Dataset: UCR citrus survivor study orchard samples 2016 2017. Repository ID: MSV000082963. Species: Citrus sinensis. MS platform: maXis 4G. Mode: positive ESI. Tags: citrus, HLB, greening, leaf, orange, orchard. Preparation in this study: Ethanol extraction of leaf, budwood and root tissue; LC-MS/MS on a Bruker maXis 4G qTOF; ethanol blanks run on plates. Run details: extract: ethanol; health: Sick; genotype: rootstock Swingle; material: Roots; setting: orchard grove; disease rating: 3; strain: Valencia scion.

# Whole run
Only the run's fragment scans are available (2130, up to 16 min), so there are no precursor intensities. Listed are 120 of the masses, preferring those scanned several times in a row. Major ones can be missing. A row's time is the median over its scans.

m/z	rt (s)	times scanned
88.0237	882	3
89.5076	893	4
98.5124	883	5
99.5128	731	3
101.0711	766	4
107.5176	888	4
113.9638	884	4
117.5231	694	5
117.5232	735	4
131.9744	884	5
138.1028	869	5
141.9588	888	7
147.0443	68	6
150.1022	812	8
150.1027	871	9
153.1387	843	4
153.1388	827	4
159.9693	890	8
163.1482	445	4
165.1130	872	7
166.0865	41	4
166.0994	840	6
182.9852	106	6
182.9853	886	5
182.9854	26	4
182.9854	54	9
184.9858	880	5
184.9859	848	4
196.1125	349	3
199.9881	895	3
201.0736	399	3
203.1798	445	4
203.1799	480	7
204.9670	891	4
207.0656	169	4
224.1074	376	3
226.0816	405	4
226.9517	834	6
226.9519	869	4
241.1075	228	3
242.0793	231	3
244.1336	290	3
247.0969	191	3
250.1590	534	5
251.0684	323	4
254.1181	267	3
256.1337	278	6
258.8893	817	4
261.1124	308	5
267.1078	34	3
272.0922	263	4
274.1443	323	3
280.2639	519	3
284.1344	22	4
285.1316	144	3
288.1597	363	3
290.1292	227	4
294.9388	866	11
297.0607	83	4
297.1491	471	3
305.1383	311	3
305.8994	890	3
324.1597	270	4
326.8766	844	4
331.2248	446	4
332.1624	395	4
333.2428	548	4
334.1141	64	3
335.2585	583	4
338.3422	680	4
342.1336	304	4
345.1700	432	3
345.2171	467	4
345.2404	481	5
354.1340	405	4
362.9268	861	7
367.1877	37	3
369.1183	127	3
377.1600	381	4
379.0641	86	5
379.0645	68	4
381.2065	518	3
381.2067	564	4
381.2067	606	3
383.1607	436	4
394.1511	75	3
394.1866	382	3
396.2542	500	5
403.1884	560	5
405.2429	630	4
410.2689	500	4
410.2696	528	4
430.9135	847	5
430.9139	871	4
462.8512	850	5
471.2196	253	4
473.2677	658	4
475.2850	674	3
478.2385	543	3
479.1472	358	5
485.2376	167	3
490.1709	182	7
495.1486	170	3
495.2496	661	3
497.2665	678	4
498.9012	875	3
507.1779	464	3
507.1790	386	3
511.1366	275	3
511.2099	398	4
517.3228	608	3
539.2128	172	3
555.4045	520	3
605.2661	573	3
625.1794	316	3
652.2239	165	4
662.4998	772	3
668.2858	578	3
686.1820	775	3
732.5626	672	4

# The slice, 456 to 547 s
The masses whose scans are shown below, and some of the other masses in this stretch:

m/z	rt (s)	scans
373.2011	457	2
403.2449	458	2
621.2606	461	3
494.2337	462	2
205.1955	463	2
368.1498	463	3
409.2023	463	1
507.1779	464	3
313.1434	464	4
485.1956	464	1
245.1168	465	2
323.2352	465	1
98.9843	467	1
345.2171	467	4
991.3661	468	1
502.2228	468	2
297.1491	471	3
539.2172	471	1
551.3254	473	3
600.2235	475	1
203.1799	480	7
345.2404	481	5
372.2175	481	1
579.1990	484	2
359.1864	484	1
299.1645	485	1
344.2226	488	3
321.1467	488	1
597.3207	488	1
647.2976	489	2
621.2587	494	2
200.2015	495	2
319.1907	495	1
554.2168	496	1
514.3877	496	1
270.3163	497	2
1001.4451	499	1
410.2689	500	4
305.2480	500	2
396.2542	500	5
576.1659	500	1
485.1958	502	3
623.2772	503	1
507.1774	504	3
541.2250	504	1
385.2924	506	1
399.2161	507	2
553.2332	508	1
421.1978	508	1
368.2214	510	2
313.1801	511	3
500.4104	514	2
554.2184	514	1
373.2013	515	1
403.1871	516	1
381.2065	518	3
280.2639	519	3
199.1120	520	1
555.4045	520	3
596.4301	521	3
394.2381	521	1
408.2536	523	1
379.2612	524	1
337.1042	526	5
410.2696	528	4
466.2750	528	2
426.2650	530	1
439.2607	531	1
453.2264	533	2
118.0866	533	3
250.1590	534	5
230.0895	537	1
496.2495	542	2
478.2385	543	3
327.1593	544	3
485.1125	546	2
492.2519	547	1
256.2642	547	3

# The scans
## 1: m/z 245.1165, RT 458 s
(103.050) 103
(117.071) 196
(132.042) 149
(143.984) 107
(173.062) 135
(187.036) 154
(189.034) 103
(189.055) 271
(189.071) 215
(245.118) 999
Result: Ion formula probably C15H17O3+.

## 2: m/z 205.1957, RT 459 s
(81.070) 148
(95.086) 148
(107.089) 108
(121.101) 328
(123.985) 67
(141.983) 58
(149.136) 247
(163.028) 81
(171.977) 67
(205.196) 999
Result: The ion is C15H25+.

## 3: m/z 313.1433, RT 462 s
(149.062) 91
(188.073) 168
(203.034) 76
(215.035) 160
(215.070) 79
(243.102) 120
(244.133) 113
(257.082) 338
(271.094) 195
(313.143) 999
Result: Likely formula C19H20O4 ([M+H]+, ion C19H21O4+).

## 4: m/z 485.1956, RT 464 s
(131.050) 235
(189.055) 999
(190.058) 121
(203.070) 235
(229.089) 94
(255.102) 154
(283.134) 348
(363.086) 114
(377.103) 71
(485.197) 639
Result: Likely formula C30H28O6 ([M+H]+, ion C30H29O6+). Likely class: Coumarins and derivatives.
Chance of each structure for C30H28O6 [M+H]+: Thamnosin, COc1cc2oc(=O)ccc2cc1C=CC1(C)CCC(C)=CC1c1cc2ccc(=O)oc2cc1OC, p=0.07; C=C(C)C1C(c2c(OC)ccc3ccc(=O)oc23)C=C(C)CC1c1c(OC)ccc2ccc(=O)oc12, p=0.04; COc1ccc2ccc(=O)oc2c1C=CC1(C)CCC(C)=CC1c1c(OC)ccc2ccc(=O)oc12, p=0.04; something else, p=0.85
Peak assignments: 485.197 = C30H29O6+ precursor; 377.103 = C22H17O6+ (loss of C8H12); 363.086 = C21H15O6+ (loss of C9H14); 283.134 = C18H19O3+; 255.102 = C16H15O3+; 203.070 = C12H11O3+; 189.055 = C11H9O3+; 131.050 = C9H7O+

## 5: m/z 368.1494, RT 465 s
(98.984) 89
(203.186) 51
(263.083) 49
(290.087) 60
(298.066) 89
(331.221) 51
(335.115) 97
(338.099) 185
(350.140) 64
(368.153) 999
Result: Likely formula C21H21NO5 ([M+H]+, ion C21H22NO5+).

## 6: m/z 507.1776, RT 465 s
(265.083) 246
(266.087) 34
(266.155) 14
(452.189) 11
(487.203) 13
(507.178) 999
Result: Elutes with scan 4, and together they fit one molecule, C30H28O6, as [M+H]+ there and [M+Na]+ here. The ion is then C30H28NaO6+.
Peak assignments: 507.178 = C30H28NaO6+ precursor; 265.083 = C15H14NaO3+

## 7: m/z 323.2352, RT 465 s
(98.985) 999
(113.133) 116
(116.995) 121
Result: Likely formula C16H35O4P ([M+H]+, ion C16H36O4P+). Likely class: Organic phosphoric acids and derivatives. This scan alone may not settle the call.
Chance of each structure for C16H35O4P [M+H]+: Bis(2-ethylhexyl) phosphate, CCCCC(CC)COP(=O)(O)OCC(CC)CCCC, p=0.29; something else, p=0.71
Peak assignments: 113.133 = C8H17+; 98.985 = H4O4P+

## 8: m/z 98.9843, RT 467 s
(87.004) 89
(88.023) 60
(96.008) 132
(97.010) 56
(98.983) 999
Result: Ion formula probably H4O4P+. May be an in-source fragment.

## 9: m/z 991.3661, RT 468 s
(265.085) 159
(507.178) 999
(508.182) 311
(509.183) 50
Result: Comes out with scan 4, and together they fit one molecule, C30H28O6, as [M+H]+ there and [2M+Na]+ here. That would make the ion C60H56NaO12+.

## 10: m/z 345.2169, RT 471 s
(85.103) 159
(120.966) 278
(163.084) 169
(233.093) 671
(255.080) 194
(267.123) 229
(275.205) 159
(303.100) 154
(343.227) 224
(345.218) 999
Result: Comes out with scan 7, and together they fit one molecule, C16H35O4P, as [M+H]+ there and [M+Na]+ here. The ion is then C16H35NaO4P+.

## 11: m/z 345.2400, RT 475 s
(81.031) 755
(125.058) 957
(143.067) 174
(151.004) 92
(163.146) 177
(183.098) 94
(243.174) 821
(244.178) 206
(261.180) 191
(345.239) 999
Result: Likely formula C20H34O3 ([M+Na]+, ion C20H34NaO3+).
Chance of each structure for C20H34O3 [M+Na]+: CC(C)CC(=O)OC1CC2(C)OC(C)(C)C1CC1C(C)CCC12, p=0.11; CC1=CCC2(C)CCC(O)(C(C)C)C2C(OC(=O)CC(C)C)C1, p=0.05; CCC(C)C(=O)OC(C)(C)C12CC3CC(C1)C(C(C)(C)O)(C3)C2, p=0.04; something else, p=0.80
Peak assignments: 345.239 = C20H34NaO3+ precursor; 183.098 = C8H16NaO3+ (loss of C12H18); 125.058 = C5H10NaO2+; 81.031 = C3H6NaO+

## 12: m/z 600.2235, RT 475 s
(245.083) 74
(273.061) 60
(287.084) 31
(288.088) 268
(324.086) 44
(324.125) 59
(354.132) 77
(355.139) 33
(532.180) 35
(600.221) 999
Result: Likely formula C34H33NO9 ([M+H]+, ion C34H34NO9+). Likely class: Quinolines and derivatives. This scan alone may not settle the call.
Chance of each structure for C34H33NO9 [M+H]+: C=CC(C)(C)c1c2c(c(O)c3ccc(=O)oc13)C(c1c(OC)cc(O)c3c(=O)c4ccc(O)c(OC)c4[nH]c13)CC(C)(C)O2 (in silico), p=0.13; something else, p=0.87
Peak assignments: 600.221 = C34H34NO9+ precursor; 532.180 = C33H26NO6+; 355.139 = C17H23O8+; 324.125 = C19H18NO4+; 324.086 = C18H14NO5+; 288.088 = C15H14NO5+; 273.061 = C11H13O8+; 245.083 = C14H13O4+

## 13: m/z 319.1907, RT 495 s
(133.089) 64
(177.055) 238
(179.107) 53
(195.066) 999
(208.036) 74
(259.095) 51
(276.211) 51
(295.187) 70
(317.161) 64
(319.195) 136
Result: Likely formula C19H26O4 ([M+H]+, ion C19H27O4+).
Chance of each structure for C19H26O4 [M+H]+: CCc1cc(O)c(CC=C(C)CCC=C(C)C)c(O)c1C(=O)O, p=0.38; CCC(=O)c1c(O)cc(O)c(CC=C(C)CCC=C(C)C)c1O, p=0.06; CC(C)=CCCC(C)=CCc1c(O)cc(CCC(=O)O)cc1O, p=0.04; something else, p=0.52
Peak assignments: 319.195 = C19H27O4+ precursor; 195.066 = C10H11O4+ (loss of C9H16); 179.107 = C11H15O2+ (loss of C8H12O2); 177.055 = C10H9O3+ (loss of C9H18O)

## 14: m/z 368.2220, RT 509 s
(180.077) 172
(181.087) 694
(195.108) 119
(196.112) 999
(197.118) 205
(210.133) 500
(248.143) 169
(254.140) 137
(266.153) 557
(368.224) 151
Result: The ion is C23H30NO3+.
Peak assignments: 368.224 = C23H30NO3+ precursor; 266.153 = C18H20NO+ (loss of C5H10O2); 248.143 = C18H18N+ (loss of C5H12O3); 196.112 = C14H14N+ (loss of C9H16O3); 181.087 = C10H13O3+ (loss of C13H17N)

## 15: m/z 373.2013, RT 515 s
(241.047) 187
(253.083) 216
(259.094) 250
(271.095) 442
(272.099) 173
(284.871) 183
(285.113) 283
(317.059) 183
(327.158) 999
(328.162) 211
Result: Ion formula probably C22H29O5+. Some main peaks are unassigned, so the spectrum may be mixed.

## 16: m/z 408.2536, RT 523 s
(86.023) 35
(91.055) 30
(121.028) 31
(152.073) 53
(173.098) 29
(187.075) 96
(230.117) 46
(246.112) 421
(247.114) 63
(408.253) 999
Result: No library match. Formula candidates: C23H38NO3S+ 0.10. Small ions: 91.055 C7H7+, 86.023 C3H4NO2+.

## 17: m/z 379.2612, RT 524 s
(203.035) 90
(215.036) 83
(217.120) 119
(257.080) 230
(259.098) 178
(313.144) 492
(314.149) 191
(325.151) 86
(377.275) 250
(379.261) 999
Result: The ion is C24H36NaO2+. This ion alone may not settle the call. Some main peaks are unassigned, so the spectrum may be mixed.

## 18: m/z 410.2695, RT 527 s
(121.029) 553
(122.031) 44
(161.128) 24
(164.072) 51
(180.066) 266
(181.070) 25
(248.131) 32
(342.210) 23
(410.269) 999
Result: Ion formula probably C26H36NO3+.
Peak assignments: 410.269 = C26H36NO3+ precursor; 342.210 = C21H28NO3+ (loss of C5H8); 180.066 = C9H10NO3+; 164.072 = C9H10NO2+; 121.029 = C7H5O2+

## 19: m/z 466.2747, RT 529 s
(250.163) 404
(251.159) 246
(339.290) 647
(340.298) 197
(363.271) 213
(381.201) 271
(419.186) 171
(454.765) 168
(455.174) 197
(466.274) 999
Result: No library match. Formula: undetermined.

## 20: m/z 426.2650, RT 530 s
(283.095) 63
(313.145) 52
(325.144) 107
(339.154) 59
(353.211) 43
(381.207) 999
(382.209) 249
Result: Ion formula probably C26H36NO4+. This scan alone may not settle the call.
Peak assignments: 381.207 = C24H29O4+ (loss of C2H7N); 353.211 = C23H29O3+ (loss of C3H7NO); 325.144 = C20H21O4+ (loss of C6H15N); 313.145 = C19H21O4+ (loss of C7H15N); 283.095 = C17H15O4+ (loss of C9H21N)

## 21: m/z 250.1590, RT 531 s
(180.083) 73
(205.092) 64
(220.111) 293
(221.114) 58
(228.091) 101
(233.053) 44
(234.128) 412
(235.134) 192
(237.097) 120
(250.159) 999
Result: Likely formula C18H19N ([M+H]+, ion C18H20N+). This scan alone may not settle the call.
Peak assignments: 250.159 = C18H20N+ precursor; 234.128 = C17H16N+ (loss of CH4); 220.111 = C16H14N+ (loss of C2H6)

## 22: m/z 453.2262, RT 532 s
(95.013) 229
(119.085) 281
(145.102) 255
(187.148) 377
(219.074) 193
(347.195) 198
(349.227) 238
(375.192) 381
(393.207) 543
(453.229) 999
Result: Ion formula probably C27H33O6+. This scan alone may not settle the call.

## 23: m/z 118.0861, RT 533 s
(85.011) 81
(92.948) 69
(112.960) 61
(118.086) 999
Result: The ion is C5H12NO2+.

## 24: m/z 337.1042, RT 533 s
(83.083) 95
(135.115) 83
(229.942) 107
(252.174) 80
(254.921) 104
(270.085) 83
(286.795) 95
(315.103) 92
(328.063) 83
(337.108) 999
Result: Ion formula probably C18H18NaO5+. This scan alone may not settle the call.

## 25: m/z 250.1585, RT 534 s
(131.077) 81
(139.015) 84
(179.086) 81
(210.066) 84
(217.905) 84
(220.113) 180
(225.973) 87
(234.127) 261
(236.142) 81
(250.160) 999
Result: Likely formula C18H19N ([M+H]+, ion C18H20N+).

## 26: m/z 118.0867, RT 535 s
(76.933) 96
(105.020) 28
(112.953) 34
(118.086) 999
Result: Ion formula probably C5H12NO2+.

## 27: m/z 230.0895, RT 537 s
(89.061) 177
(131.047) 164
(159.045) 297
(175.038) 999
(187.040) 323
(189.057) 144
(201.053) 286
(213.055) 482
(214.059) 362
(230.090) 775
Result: Likely formula C14H12O3 ([M+H]+, ion C14H13O3+). What was isolated is the M+1 isotope of that ion.

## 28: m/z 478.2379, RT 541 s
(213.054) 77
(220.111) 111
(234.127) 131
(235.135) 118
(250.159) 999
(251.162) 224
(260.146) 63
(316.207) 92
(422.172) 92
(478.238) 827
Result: Likely siloxane background ion. This scan alone may not settle the call.

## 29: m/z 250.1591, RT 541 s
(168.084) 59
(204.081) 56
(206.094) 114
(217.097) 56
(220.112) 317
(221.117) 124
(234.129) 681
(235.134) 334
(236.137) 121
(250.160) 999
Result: Likely formula C18H19N ([M+H]+, ion C18H20N+). This scan alone may not settle the call.
Peak assignments: 250.160 = C18H20N+ precursor; 234.129 = C17H16N+ (loss of CH4); 220.112 = C16H14N+ (loss of C2H6)

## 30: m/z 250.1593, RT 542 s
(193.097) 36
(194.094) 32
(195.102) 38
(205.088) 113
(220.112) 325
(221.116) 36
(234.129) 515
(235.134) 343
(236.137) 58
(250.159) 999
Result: Likely formula C18H19N ([M+H]+, ion C18H20N+). This scan alone may not settle the call.
Peak assignments: 250.159 = C18H20N+ precursor; 234.129 = C17H16N+ (loss of CH4); 220.112 = C16H14N+ (loss of C2H6)

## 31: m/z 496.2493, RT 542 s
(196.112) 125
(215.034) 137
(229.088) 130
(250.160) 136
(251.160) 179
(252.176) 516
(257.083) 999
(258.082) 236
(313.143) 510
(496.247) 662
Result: Ion formula probably C32H34NO4+.
Peak assignments: 496.247 = C32H34NO4+ precursor; 313.143 = C19H21O4+ (loss of C13H13N); 252.176 = C18H22N+; 250.160 = C18H20N+; 229.088 = C14H13O3+; 215.034 = C12H7O4+; 196.112 = C14H14N+

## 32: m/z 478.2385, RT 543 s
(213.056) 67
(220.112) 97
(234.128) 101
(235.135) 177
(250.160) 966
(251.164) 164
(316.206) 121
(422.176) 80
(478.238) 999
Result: Likely siloxane background ion. This scan alone may not settle the call.

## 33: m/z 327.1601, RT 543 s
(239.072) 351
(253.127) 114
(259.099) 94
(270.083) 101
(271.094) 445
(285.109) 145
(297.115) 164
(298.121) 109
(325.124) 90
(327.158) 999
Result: Ion formula probably C20H23O4+.

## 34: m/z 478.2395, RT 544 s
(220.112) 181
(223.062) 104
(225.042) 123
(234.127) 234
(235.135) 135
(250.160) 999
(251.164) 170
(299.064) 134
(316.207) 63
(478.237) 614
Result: Likely siloxane background ion. This scan alone may not settle the call.

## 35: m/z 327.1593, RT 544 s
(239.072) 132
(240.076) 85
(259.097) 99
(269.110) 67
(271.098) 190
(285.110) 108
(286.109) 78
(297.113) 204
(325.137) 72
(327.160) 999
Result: Likely formula C20H22O4 ([M+H]+, ion C20H23O4+).

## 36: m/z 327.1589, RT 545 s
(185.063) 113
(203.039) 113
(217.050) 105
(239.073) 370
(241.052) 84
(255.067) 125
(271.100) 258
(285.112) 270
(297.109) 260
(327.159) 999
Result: The ion is C20H23O4+. This scan alone may not settle the call.

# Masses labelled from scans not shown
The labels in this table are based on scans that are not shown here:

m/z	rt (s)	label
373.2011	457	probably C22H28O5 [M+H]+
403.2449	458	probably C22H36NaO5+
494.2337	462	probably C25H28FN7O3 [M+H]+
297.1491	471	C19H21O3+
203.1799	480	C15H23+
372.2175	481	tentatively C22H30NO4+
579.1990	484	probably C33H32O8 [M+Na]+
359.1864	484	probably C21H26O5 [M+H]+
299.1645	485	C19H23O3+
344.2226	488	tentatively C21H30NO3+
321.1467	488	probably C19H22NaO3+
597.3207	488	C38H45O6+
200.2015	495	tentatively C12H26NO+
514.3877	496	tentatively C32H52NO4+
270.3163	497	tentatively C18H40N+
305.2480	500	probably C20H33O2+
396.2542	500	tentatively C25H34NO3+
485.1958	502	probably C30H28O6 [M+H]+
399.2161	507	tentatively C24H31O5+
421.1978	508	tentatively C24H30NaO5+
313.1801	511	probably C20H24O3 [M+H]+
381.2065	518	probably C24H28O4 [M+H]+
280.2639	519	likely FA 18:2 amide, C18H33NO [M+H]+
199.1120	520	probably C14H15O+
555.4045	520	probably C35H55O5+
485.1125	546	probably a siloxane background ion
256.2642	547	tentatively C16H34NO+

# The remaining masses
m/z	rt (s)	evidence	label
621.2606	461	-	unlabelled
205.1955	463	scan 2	probably C15H25+
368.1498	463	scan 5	probably C21H21NO5 [M+H]+
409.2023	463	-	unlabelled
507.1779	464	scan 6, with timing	probably [M+Na]+ of the molecule that gives 485.1956 (C30H28O6)
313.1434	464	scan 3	probably C19H20O4 [M+H]+
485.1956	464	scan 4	probably C30H28O6 [M+H]+
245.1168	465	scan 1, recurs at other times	tentatively C15H17O3+ (perhaps background, or a peak's tail)
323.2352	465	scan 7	probably C16H35O4P [M+H]+
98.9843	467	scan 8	tentatively H4O4P+
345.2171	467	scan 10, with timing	probably [M+Na]+ of the molecule that gives 323.2352 (C16H35O4P)
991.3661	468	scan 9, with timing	probably [2M+Na]+ of the molecule that gives 485.1956 (C30H28O6)
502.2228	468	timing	probably [M+NH4]+ of the molecule that gives 485.1956 (C30H28O6)
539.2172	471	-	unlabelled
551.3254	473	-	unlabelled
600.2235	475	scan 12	probably C34H33NO9 [M+H]+
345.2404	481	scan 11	probably C20H34O3 [M+Na]+
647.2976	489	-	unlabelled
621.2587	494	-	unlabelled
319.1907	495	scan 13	probably C19H26O4 [M+H]+
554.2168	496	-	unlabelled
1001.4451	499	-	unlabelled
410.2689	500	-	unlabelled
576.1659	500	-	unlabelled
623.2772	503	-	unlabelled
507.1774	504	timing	probably [M+Na]+ of the molecule that gives 485.1958 (C30H28O6)
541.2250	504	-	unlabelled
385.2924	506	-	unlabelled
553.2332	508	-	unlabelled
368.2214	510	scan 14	C23H30NO3+
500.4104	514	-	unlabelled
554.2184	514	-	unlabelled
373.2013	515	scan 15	tentatively C22H29O5+ (the spectrum may be mixed)
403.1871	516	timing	probably [M+Na]+ of the molecule that gives 381.2065 (C24H28O4)
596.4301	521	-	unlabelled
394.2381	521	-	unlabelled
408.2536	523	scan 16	unlabelled
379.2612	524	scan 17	probably C24H36NaO2+ (the spectrum may be mixed)
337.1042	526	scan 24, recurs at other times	tentatively C18H18NaO5+ (perhaps background, or a peak's tail)
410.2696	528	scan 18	tentatively C26H36NO3+
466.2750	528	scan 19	unlabelled
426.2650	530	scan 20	tentatively C26H36NO4+
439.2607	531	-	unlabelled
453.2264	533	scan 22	tentatively C27H33O6+
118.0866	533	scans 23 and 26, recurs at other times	probably C5H12NO2+ (perhaps background, or a peak's tail)
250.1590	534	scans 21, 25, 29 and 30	probably C18H19N [M+H]+
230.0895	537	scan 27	perhaps an isotope peak of C14H13O3+
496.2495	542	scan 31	tentatively C32H34NO4+
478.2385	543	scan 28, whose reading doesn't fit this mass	unlabelled
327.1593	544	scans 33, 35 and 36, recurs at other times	probably C20H22O4 [M+H]+ (perhaps background, or a peak's tail)
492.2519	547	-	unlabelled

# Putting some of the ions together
- At 464 s, 4 masses probably come from one molecule, C30H28O6: 485.1956 [M+H]+, 507.1779 [M+Na]+, 502.2228 [M+NH4]+ and 991.3661 [2M+Na]+.
- At 465 s, 2 masses probably come from one molecule, C16H35O4P: 323.2352 [M+H]+ and 345.2171 [M+Na]+.
- At 502 s, 2 masses probably come from one molecule, C30H28O6: 485.1958 [M+H]+ and 507.1774 [M+Na]+.
- At 518 s, 2 masses probably come from one molecule, C24H28O4: 381.2065 [M+H]+ and 403.1871 [M+Na]+.